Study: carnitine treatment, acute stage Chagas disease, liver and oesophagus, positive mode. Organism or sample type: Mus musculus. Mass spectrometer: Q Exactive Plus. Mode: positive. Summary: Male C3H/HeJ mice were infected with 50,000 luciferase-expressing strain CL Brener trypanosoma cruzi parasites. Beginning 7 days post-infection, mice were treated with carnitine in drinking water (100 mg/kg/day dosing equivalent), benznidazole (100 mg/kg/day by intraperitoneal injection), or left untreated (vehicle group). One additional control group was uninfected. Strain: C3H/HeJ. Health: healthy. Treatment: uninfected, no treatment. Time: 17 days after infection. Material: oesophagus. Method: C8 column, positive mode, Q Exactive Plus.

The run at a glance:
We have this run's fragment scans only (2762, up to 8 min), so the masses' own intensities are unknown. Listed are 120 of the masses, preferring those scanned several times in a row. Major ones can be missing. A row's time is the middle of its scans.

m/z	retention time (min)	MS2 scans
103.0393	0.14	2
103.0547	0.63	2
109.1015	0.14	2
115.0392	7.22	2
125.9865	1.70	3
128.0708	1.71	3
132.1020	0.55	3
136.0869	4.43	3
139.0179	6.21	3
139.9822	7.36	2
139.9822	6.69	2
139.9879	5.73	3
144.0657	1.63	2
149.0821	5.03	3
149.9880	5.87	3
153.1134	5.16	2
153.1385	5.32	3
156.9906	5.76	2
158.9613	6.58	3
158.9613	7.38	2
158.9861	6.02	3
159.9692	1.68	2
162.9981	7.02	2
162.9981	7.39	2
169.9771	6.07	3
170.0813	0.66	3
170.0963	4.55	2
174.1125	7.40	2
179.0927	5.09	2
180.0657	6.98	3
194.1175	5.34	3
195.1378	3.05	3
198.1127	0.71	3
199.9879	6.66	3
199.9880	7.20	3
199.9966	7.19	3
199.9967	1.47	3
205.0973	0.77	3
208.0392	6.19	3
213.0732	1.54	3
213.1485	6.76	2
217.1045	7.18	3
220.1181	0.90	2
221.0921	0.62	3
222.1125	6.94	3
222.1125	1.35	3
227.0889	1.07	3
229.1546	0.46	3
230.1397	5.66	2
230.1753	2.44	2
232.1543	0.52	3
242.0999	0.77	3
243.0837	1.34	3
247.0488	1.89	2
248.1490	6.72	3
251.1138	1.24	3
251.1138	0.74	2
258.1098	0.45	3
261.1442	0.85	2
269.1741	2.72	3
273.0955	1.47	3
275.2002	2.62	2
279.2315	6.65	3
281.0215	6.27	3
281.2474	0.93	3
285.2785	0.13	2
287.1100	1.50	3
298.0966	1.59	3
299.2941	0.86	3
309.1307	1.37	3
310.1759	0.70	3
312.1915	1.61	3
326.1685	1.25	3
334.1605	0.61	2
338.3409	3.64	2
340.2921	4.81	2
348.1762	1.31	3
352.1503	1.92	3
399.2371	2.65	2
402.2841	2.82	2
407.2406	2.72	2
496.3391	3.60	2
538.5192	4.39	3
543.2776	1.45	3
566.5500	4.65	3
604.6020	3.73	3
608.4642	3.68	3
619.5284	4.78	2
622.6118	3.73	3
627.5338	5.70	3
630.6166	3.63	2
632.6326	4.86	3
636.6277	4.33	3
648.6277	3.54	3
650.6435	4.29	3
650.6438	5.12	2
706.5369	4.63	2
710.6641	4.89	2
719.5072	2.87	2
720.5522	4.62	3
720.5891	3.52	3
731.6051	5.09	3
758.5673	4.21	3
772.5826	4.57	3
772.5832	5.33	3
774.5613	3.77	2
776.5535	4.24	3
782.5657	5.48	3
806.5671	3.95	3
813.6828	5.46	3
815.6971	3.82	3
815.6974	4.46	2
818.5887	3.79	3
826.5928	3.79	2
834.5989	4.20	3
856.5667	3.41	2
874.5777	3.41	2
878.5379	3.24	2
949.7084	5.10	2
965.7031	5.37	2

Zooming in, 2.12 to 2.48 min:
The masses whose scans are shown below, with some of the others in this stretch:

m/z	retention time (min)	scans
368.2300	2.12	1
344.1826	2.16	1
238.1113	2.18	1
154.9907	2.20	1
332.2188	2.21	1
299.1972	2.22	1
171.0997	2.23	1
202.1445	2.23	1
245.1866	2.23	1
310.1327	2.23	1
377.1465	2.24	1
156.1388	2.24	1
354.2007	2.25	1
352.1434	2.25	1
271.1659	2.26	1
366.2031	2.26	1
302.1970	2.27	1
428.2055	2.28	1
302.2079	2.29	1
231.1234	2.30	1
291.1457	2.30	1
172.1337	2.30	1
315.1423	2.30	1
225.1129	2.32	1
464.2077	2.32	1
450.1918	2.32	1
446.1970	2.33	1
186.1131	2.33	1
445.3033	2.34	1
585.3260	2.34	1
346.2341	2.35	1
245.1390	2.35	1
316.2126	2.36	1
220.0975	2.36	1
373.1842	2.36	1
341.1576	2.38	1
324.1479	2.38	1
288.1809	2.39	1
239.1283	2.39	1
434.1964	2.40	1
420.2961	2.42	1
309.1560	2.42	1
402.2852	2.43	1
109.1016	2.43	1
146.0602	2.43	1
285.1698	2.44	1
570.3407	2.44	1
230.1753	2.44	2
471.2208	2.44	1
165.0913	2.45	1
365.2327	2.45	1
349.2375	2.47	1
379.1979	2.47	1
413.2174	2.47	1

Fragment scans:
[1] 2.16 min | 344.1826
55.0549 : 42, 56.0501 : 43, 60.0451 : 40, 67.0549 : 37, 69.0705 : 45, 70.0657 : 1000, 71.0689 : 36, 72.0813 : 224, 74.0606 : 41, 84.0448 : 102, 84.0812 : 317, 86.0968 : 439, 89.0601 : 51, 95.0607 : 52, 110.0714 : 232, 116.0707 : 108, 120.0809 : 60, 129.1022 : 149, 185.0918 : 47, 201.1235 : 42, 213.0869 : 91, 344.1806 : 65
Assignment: C15H26N3O6+; most likely C15H25N3O6 as [M+H]+. No structure assigned. Estimated probability 0.96.
Peaks: m/z 55.0549 C4H7+ | m/z 56.0501 C3H6N+ | m/z 60.0451 C2H6NO+ | m/z 69.0705 C5H9+ | m/z 70.0657 C4H8N+ | m/z 72.0813 C4H10N+ | m/z 74.0606 C3H8NO+ | m/z 84.0448 C4H6NO+ | m/z 84.0812 C5H10N+ | m/z 86.0968 C5H12N+ | m/z 89.0601 C4H9O2+ | m/z 95.0607 C5H7N2+ | m/z 110.0714 C5H8N3+ | m/z 116.0707 C5H10NO2+ | m/z 120.0809 C8H10N+ | m/z 129.1022 C6H13N2O+ | m/z 185.0918 C8H13N2O3+ | m/z 201.1235 C9H17N2O3+ | m/z 213.0869 C9H13N2O4+ | m/z 344.1806 C15H26N3O6+ precursor

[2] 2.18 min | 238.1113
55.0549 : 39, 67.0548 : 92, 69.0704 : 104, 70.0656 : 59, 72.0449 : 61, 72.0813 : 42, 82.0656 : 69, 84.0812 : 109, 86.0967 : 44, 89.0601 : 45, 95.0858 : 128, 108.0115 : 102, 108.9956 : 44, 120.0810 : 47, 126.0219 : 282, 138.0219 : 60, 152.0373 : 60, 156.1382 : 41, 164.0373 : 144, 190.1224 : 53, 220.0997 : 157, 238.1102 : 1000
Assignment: C9H20NO4S+; most likely C9H19NO4S as [M+H]+. No structure assigned. Estimated probability 0.93.
Peaks: m/z 55.0549 C4H7+ | m/z 67.0548 C5H7+ | m/z 69.0704 C5H9+ | m/z 70.0656 C4H8N+ | m/z 72.0449 C3H6NO+ | m/z 72.0813 C4H10N+ | m/z 82.0656 C5H8N+ | m/z 84.0812 C5H10N+ | m/z 86.0967 C5H12N+ | m/z 89.0601 C4H9O2+ | m/z 95.0858 C7H11+ | m/z 108.0115 C2H6NO2S+ | m/z 108.9956 C2H5O3S+ | m/z 120.0810 C8H10N+ | m/z 126.0219 C2H8NO3S+ | m/z 138.0219 C3H8NO3S+ | m/z 152.0373 C4H10NO3S+ (loss of C5H10O) | m/z 156.1382 C9H18NO+ (loss of H2O3S) | m/z 164.0373 C5H10NO3S+ (loss of C4H10O) | m/z 220.0997 C9H18NO3S+ (loss of H2O) | m/z 238.1102 C9H20NO4S+ precursor

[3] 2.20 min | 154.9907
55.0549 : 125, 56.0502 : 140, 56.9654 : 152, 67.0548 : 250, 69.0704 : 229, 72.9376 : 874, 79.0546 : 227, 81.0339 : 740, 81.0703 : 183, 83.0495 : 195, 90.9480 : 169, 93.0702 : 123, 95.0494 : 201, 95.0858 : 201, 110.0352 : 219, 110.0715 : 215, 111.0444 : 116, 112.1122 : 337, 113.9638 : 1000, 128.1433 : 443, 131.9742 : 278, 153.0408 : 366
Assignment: Probably not a sample metabolite as such: iron adduct ion, FeC4H7N2O+. Estimated probability 0.94.

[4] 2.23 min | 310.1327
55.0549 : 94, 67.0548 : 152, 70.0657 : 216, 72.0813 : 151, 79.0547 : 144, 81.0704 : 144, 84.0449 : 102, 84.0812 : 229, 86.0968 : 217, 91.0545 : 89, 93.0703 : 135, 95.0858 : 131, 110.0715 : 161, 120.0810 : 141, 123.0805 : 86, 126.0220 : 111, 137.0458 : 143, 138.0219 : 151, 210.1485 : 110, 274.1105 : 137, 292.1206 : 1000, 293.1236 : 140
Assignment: Composition C12H24NO6S+; not identified further. Estimated probability 0.97.
Peaks: m/z 55.0549 C4H7+ | m/z 67.0548 C5H7+ | m/z 70.0657 C4H8N+ | m/z 72.0813 C4H10N+ | m/z 79.0547 C6H7+ | m/z 81.0704 C6H9+ | m/z 84.0449 C4H6NO+ | m/z 84.0812 C5H10N+ | m/z 86.0968 C5H12N+ | m/z 91.0545 C7H7+ | m/z 93.0703 C7H9+ | m/z 95.0858 C7H11+ | m/z 120.0810 C8H10N+ | m/z 123.0805 C8H11O+ | m/z 126.0220 C2H8NO3S+ | m/z 138.0219 C3H8NO3S+ | m/z 210.1485 C12H20NO2+ | m/z 274.1105 C12H20NO4S+ (loss of 2 H2O)

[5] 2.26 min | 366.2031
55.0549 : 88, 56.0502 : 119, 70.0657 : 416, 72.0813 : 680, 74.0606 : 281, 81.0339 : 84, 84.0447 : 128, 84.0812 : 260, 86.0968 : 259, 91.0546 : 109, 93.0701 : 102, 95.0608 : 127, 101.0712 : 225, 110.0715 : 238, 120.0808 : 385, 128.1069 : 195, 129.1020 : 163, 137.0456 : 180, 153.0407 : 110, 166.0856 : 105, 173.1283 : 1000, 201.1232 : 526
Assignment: C18H28N3O5+; most likely C18H27N3O5 as [M+H]+. No structure assigned. Estimated probability 0.96. Likely class: Polypeptides.
Chance of each structure for C18H27N3O5 [M+H]+: Val-Thr-Phe, CC(C)C(N)C(=O)NC(C(=O)NC(Cc1ccccc1)C(=O)O)C(C)O (26%) | Thr-Val-Phe, CC(C)C(NC(=O)C(N)C(C)O)C(=O)NC(Cc1ccccc1)C(=O)O (8%) | something else (66%)
Peaks: m/z 55.0549 C4H7+ | m/z 56.0502 C3H6N+ | m/z 70.0657 C4H8N+ | m/z 72.0813 C4H10N+ | m/z 74.0606 C3H8NO+ | m/z 81.0339 C5H5O+ | m/z 84.0447 C4H6NO+ | m/z 84.0812 C5H10N+ | m/z 86.0968 C5H12N+ | m/z 91.0546 C7H7+ | m/z 93.0701 C7H9+ | m/z 95.0608 C5H7N2+ | m/z 101.0712 C4H9N2O+ | m/z 110.0715 C5H8N3+ | m/z 120.0808 C8H10N+ | m/z 128.1069 C7H14NO+ | m/z 129.1020 C6H13N2O+ | m/z 137.0456 C4H9O5+ | m/z 173.1283 C8H17N2O2+ | m/z 201.1232 C9H17N2O3+

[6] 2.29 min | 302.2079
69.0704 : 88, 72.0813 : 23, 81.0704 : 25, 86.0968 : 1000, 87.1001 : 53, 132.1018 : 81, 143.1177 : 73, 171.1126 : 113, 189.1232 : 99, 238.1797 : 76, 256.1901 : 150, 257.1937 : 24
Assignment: C14H28N3O4+; most likely C14H27N3O4 as [M+H]+. No structure assigned. Estimated probability 0.97.
Peaks: m/z 69.0704 C5H9+ | m/z 86.0968 C5H12N+ | m/z 132.1018 C6H14NO2+ | m/z 143.1177 C7H15N2O+ | m/z 171.1126 C8H15N2O2+ | m/z 189.1232 C8H17N2O3+

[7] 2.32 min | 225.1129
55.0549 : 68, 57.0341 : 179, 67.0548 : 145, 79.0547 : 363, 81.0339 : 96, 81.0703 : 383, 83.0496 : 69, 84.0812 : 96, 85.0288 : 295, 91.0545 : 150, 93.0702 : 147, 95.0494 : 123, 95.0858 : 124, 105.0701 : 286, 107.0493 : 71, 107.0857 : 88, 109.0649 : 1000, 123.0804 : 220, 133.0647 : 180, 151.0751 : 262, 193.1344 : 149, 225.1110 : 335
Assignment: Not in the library, but it fragments like Jasmonic acid (CCC=CCC1C(=O)CCC1CC(=O)O) offset by +13.9793 = +O -H2. Likely C12H16O4, observed as [M+H]+. Treat the relationship as a lead only.
Peaks: m/z 55.0549 C4H7+ | m/z 57.0341 C3H5O+ | m/z 67.0548 C5H7+ | m/z 79.0547 C6H7+ | m/z 81.0339 C5H5O+ | m/z 81.0703 C6H9+ | m/z 83.0496 C5H7O+ | m/z 85.0288 C4H5O2+ | m/z 91.0545 C7H7+ | m/z 93.0702 C7H9+ | m/z 95.0494 C6H7O+ | m/z 95.0858 C7H11+ | m/z 105.0701 C8H9+ | m/z 107.0493 C7H7O+ | m/z 107.0857 C8H11+ | m/z 109.0649 C7H9O+ | m/z 123.0804 C8H11O+ | m/z 133.0647 C9H9O+ (loss of C3H8O3) | m/z 151.0751 C9H11O2+ (loss of C3H6O2) | m/z 225.1110 C12H17O4+ precursor

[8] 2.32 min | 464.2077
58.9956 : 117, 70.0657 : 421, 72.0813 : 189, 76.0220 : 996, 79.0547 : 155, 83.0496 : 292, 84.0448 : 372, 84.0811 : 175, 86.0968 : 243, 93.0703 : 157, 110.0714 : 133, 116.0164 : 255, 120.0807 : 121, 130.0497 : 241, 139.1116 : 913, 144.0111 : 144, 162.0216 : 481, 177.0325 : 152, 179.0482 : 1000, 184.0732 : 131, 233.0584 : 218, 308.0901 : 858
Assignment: Tentative: 4-hydroxynonenal glutathione (C19H33N3O8S, [M+H]+), CCCCCC(O)C(CC=O)SCC(NC(=O)CCC(N)C(=O)O)C(=O)NCC(=O)O, or a close isomer.
Peaks: m/z 76.0220 C2H6NS+ | m/z 83.0496 C5H7O+ | m/z 84.0448 C4H6NO+ | m/z 84.0811 C5H10N+ | m/z 86.0968 C5H12N+ | m/z 116.0164 C4H6NOS+ | m/z 130.0497 C5H8NO3+ | m/z 139.1116 C9H15O+

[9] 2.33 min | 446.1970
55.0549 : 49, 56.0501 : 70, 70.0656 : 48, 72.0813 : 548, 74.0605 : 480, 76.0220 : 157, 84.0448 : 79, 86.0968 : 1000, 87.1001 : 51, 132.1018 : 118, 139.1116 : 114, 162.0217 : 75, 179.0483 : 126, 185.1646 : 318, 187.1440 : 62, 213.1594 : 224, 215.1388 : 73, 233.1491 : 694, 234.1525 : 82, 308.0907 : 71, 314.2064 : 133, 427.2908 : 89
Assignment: C19H31N3O7S, seen as [M+H]+: *NC(CCC(=O)NC(CS)C(=O)NCC(=O)O)C(=O)O with * = one 9:1 acyl chain.
Peaks: m/z 55.0549 C4H7+ | m/z 56.0501 C3H6N+ | m/z 70.0656 C4H8N+ | m/z 72.0813 C4H10N+ | m/z 74.0605 C3H8NO+ | m/z 76.0220 C2H6NS+ | m/z 84.0448 C4H6NO+ | m/z 86.0968 C5H12N+ | m/z 132.1018 C6H14NO2+ | m/z 139.1116 C9H15O+ | m/z 162.0217 C5H8NO3S+ | m/z 179.0483 C5H11N2O3S+ | m/z 185.1646 C10H21N2O+ | m/z 187.1440 C9H19N2O2+ | m/z 213.1594 C11H21N2O2+ | m/z 215.1388 C10H19N2O3+ | m/z 233.1491 C10H21N2O4+ | m/z 308.0907 C10H18N3O6S+

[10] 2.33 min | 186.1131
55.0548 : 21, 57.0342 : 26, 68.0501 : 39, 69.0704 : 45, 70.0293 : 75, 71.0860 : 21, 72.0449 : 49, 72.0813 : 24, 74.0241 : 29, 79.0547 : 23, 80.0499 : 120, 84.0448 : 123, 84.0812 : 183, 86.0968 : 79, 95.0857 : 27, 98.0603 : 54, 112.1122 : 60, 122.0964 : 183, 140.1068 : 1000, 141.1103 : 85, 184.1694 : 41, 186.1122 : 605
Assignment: Composition C9H16NO3+; not identified further. Estimated probability 1.00.
Peaks: m/z 69.0704 C5H9+ | m/z 70.0293 C3H4NO+ | m/z 72.0449 C3H6NO+ | m/z 80.0499 C5H6N+ | m/z 84.0448 C4H6NO+ | m/z 84.0812 C5H10N+ | m/z 86.0968 C5H12N+ | m/z 98.0603 C5H8NO+ (loss of C4H8O2) | m/z 112.1122 C7H14N+ (loss of C2H2O3) | m/z 122.0964 C8H12N+ (loss of CH2O2 + H2O) | m/z 140.1068 C8H14NO+ (loss of CH2O2) | m/z 186.1122 C9H16NO3+ precursor

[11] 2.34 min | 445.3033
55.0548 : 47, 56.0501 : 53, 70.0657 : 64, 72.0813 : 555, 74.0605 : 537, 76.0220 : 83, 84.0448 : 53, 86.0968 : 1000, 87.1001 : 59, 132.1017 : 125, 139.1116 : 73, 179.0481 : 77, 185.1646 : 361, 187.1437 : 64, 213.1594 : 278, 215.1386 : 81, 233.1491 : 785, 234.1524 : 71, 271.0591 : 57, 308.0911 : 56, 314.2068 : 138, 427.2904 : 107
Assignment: C21H41N4O6+; most likely C21H40N4O6 as [M+H]+. No structure assigned. Estimated probability 0.98.
Peaks: m/z 55.0548 C4H7+ | m/z 56.0501 C3H6N+ | m/z 70.0657 C4H8N+ | m/z 72.0813 C4H10N+ | m/z 74.0605 C3H8NO+ | m/z 84.0448 C4H6NO+ | m/z 86.0968 C5H12N+ | m/z 132.1017 C6H14NO2+ | m/z 139.1116 C9H15O+ | m/z 185.1646 C10H21N2O+ | m/z 187.1437 C9H19N2O2+ | m/z 213.1594 C11H21N2O2+ | m/z 215.1386 C10H19N2O3+ | m/z 233.1491 C10H21N2O4+ | m/z 314.2068 C15H28N3O4+

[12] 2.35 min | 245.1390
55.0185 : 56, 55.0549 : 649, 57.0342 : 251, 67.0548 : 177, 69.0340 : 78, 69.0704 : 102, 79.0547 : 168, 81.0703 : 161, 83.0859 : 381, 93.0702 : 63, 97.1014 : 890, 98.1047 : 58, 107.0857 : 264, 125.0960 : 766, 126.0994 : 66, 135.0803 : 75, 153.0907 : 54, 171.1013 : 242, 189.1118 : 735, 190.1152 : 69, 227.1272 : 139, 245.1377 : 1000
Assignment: Composition C12H21O5+; not identified further. Estimated probability 1.00.
Peaks: m/z 55.0185 C3H3O+ | m/z 55.0549 C4H7+ | m/z 57.0342 C3H5O+ | m/z 67.0548 C5H7+ | m/z 69.0340 C4H5O+ | m/z 69.0704 C5H9+ | m/z 79.0547 C6H7+ | m/z 81.0703 C6H9+ | m/z 83.0859 C6H11+ | m/z 93.0702 C7H9+ | m/z 97.1014 C7H13+ | m/z 107.0857 C8H11+ | m/z 125.0960 C8H13O+ | m/z 135.0803 C9H11O+ | m/z 153.0907 C9H13O2+ (loss of C3H8O3) | m/z 171.1013 C9H15O3+ (loss of C3H6O2) | m/z 189.1118 C9H17O4+ (loss of C3H4O) | m/z 245.1377 C12H21O5+ precursor

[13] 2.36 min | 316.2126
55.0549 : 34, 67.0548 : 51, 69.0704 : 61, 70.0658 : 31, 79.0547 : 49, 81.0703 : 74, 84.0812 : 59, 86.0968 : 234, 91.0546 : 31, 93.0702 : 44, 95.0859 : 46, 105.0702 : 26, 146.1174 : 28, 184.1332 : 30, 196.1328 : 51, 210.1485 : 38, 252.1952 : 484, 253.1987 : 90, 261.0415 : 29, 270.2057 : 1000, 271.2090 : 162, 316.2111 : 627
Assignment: C16H30NO5+; most likely C16H29NO5 as [M+H]+. No structure assigned. Estimated probability 0.88.
Peaks: m/z 67.0548 C5H7+ | m/z 69.0704 C5H9+ | m/z 79.0547 C6H7+ | m/z 81.0703 C6H9+ | m/z 84.0812 C5H10N+ | m/z 86.0968 C5H12N+ | m/z 93.0702 C7H9+ | m/z 95.0859 C7H11+ | m/z 196.1328 C11H18NO2+ | m/z 252.1952 C15H26NO2+ (loss of CH2O2 + H2O) | m/z 270.2057 C15H28NO3+ (loss of CH2O2) | m/z 316.2111 C16H30NO5+ precursor

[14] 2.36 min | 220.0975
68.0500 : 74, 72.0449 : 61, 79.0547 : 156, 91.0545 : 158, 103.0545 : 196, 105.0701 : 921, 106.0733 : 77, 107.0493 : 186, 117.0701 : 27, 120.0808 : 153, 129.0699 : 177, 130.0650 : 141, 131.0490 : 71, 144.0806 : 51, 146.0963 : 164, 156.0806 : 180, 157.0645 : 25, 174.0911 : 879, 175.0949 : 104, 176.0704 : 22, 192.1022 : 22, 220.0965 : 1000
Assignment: Composition C12H14NO3+; not identified further. Estimated probability 0.99.
Peaks: m/z 68.0500 C4H6N+ | m/z 72.0449 C3H6NO+ | m/z 79.0547 C6H7+ | m/z 91.0545 C7H7+ | m/z 103.0545 C8H7+ | m/z 105.0701 C8H9+ | m/z 107.0493 C7H7O+ | m/z 120.0808 C8H10N+ | m/z 129.0699 C10H9+ (loss of C2H5NO3) | m/z 130.0650 C9H8N+ (loss of C3H6O3) | m/z 131.0490 C9H7O+ (loss of C3H7NO2) | m/z 144.0806 C10H10N+ (loss of C2H4O3) | m/z 146.0963 C10H12N+ (loss of C2H2O3) | m/z 156.0806 C11H10N+ (loss of CH2O2 + H2O) | m/z 174.0911 C11H12NO+ (loss of CH2O2) | m/z 220.0965 C12H14NO3+ precursor

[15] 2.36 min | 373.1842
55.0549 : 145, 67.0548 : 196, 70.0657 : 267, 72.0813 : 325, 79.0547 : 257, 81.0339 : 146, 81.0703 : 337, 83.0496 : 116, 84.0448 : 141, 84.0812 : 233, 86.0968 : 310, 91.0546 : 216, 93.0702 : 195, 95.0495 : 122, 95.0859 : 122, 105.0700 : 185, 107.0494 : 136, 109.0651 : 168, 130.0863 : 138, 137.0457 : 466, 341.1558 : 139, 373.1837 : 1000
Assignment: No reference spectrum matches. No formula scored well. Small ions: 130.0863 C6H12NO2+, 109.0651 C7H9O+, 107.0494 C7H7O+, 105.0700 C8H9+, 95.0859 C7H11+, 95.0495 C6H7O+, 93.0702 C7H9+, 91.0546 C7H7+, 86.0968 C5H12N+, 84.0812 C5H10N+, 84.0448 C4H6NO+, 83.0496 C5H7O+, 81.0703 C6H9+, 81.0339 C5H5O+, 79.0547 C6H7+, 72.0813 C4H10N+, 70.0657 C4H8N+, 67.0548 C5H7+, 55.0549 C4H7+. Possible markers: 91.0546 (benzyl or tropylium), 86.0968 (leucine or isoleucine immonium), 84.0812 (lysine or pipecolate immonium).

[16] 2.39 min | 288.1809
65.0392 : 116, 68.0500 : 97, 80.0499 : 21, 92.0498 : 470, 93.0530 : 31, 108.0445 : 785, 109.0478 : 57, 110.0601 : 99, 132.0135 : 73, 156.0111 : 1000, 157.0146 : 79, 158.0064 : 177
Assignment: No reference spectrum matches. No formula scored well. Small ions: 110.0601 C6H8NO+, 68.0500 C4H6N+, 65.0392 C5H5+.

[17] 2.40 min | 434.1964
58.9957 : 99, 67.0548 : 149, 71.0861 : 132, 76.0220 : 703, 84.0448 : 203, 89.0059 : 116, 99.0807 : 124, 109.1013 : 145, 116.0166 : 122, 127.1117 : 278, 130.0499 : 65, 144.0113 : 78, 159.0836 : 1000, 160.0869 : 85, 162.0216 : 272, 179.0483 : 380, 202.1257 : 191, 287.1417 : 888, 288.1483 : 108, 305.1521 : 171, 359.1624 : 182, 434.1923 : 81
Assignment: C18H32N3O7S+; most likely C18H31N3O7S as [M+H]+. No structure assigned. Estimated probability 0.97.
Chance of each structure for C18H31N3O7S [M+H]+: CCCCCC(=O)CCSCC(NC(=O)CCC(N)C(=O)O)C(=O)NCC(=O)O (in silico) (21%) | something else (79%)
Peaks: m/z 58.9957 C2H3S+ | m/z 67.0548 C5H7+ | m/z 71.0861 C5H11+ | m/z 76.0220 C2H6NS+ | m/z 84.0448 C4H6NO+ | m/z 89.0059 C3H5OS+ | m/z 99.0807 C6H11O+ | m/z 109.1013 C8H13+ | m/z 116.0166 C4H6NOS+ | m/z 127.1117 C8H15O+ | m/z 130.0499 C5H8NO3+ | m/z 144.0113 C5H6NO2S+ | m/z 159.0836 C8H15OS+ | m/z 179.0483 C5H11N2O3S+ | m/z 202.1257 C10H20NOS+ | m/z 287.1417 C13H23N2O3S+ | m/z 288.1483 C16H20N2O3+• | m/z 434.1923 C18H32N3O7S+ precursor

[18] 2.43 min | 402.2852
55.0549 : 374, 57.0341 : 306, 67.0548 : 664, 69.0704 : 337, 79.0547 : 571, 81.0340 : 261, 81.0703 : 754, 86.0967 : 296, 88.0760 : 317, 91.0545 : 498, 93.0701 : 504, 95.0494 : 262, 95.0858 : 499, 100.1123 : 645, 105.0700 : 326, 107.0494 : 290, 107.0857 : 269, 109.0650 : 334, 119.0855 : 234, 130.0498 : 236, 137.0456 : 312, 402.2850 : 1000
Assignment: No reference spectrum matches. Tentative formulas, best first: C21H40NO6+, score 0.90. Top candidate: [M+H]+ of C21H39NO6. Under C21H40NO6+: fragments: 137.0456 C4H9O5+, 130.0498 C5H8NO3+, 119.0855 C9H11+, 109.0650 C7H9O+, 107.0857 C8H11+, 107.0494 C7H7O+, 105.0700 C8H9+, 100.1123 C6H14N+, 95.0858 C7H11+, 95.0494 C6H7O+, 93.0701 C7H9+, 91.0545 C7H7+, 88.0760 C4H10NO+, 86.0967 C5H12N+, 81.0703 C6H9+, 81.0340 C5H5O+, 79.0547 C6H7+, 69.0704 C5H9+, 67.0548 C5H7+, 57.0341 C3H5O+, 55.0549 C4H7+.

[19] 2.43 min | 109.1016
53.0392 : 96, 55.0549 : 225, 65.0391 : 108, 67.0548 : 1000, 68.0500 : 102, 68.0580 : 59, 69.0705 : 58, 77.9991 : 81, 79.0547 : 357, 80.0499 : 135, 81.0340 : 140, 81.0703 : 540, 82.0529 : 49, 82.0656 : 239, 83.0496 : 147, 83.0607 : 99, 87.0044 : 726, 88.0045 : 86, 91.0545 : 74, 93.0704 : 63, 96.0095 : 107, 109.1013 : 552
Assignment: Composition C8H13+; not identified further. Estimated probability 0.91.
Peaks: m/z 53.0392 C4H5+ (loss of C4H8) | m/z 55.0549 C4H7+ (loss of C4H6) | m/z 65.0391 C5H5+ (loss of C3H8) | m/z 67.0548 C5H7+ (loss of C3H6) | m/z 69.0705 C5H9+ (loss of C3H4) | m/z 79.0547 C6H7+ (loss of C2H6) | m/z 81.0703 C6H9+ (loss of C2H4) | m/z 93.0704 C7H9+ (loss of CH4) | m/z 109.1013 C8H13+ precursor

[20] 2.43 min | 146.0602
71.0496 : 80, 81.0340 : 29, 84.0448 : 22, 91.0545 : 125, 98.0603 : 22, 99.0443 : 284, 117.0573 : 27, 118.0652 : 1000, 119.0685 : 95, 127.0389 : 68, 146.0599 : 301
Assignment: Composition C9H8NO+; not identified further. Estimated probability 1.00.
Peaks: m/z 91.0545 C7H7+ (loss of C2HNO) | m/z 118.0652 C8H8N+ (loss of CO) | m/z 146.0599 C9H8NO+ precursor

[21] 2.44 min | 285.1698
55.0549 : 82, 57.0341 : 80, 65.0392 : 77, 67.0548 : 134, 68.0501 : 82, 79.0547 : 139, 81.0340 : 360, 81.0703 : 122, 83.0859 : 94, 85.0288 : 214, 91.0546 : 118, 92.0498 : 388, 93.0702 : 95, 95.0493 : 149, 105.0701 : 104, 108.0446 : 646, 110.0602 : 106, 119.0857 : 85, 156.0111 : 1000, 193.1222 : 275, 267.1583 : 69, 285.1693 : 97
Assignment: Composition C15H25O5+; not identified further. Much of the strong signal is not assigned to this ion.

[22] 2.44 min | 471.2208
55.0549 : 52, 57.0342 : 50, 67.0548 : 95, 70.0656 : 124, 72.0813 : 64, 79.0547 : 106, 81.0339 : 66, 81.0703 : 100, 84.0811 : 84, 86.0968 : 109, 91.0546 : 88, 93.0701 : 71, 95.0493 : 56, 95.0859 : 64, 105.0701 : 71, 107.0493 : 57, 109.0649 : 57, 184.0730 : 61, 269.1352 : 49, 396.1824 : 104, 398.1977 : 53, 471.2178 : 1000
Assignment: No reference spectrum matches. No formula scored well. Small ions: 109.0649 C7H9O+, 107.0493 C7H7O+, 105.0701 C8H9+, 95.0859 C7H11+, 95.0493 C6H7O+, 93.0701 C7H9+, 91.0546 C7H7+, 86.0968 C5H12N+, 84.0811 C5H10N+, 81.0703 C6H9+, 81.0339 C5H5O+, 79.0547 C6H7+, 72.0813 C4H10N+, 70.0656 C4H8N+, 67.0548 C5H7+, 57.0342 C3H5O+, 55.0549 C4H7+. Possible markers: 91.0546 (benzyl or tropylium), 84.0811 (lysine or pipecolate immonium), 70.0656 (proline immonium).

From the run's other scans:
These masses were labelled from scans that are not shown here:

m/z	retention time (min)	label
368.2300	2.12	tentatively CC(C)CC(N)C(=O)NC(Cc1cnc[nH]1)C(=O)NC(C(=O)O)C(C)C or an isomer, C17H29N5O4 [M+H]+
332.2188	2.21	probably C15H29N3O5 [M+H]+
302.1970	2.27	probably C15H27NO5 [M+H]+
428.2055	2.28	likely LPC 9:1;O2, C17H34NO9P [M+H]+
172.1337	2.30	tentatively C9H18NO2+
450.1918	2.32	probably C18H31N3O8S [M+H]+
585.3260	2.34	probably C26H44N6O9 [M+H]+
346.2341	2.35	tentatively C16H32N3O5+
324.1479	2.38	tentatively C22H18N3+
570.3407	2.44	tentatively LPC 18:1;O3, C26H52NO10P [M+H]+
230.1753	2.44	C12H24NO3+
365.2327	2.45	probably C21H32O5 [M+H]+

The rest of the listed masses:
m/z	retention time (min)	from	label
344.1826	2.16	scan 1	probably C15H25N3O6 [M+H]+
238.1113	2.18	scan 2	probably C9H19NO4S [M+H]+
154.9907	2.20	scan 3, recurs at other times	probably an iron adduct ion (perhaps background, or a peak's tail)
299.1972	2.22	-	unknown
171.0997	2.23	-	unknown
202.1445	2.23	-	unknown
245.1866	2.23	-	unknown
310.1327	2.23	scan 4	C12H24NO6S+
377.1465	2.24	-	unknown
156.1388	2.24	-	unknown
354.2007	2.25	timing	probably [M+Na]+ of the molecule that gives 332.2188 (C15H29N3O5)
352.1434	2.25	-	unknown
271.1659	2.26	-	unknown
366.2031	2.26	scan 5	probably C18H27N3O5 [M+H]+
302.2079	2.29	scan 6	probably C14H27N3O4 [M+H]+
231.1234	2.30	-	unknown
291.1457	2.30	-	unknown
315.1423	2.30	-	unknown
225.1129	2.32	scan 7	probably C12H16O4 [M+H]+
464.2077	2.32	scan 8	tentatively 4-hydroxynonenal glutathione or an isomer, C19H33N3O8S [M+H]+
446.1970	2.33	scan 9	probably C19H31N3O7S [M+H]+
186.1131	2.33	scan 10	C9H16NO3+
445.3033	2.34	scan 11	probably C21H40N4O6 [M+H]+
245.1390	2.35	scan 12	C12H21O5+
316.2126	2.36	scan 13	probably C16H29NO5 [M+H]+
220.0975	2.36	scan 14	C12H14NO3+
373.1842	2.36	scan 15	unknown
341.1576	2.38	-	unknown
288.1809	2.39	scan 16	unknown
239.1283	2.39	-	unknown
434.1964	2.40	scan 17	probably C18H31N3O7S [M+H]+
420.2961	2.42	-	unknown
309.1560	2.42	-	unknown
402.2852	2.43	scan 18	unknown
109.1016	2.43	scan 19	C8H13+
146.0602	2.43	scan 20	C9H8NO+
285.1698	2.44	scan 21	probably C15H25O5+ (the spectrum may be mixed)
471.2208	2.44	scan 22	unknown
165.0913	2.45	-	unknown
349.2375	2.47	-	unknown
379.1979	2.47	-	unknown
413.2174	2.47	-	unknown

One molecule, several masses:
- At 2.21 min, 2 masses probably come from one molecule, C15H29N3O5: 332.2188 [M+H]+ and 354.2007 [M+Na]+.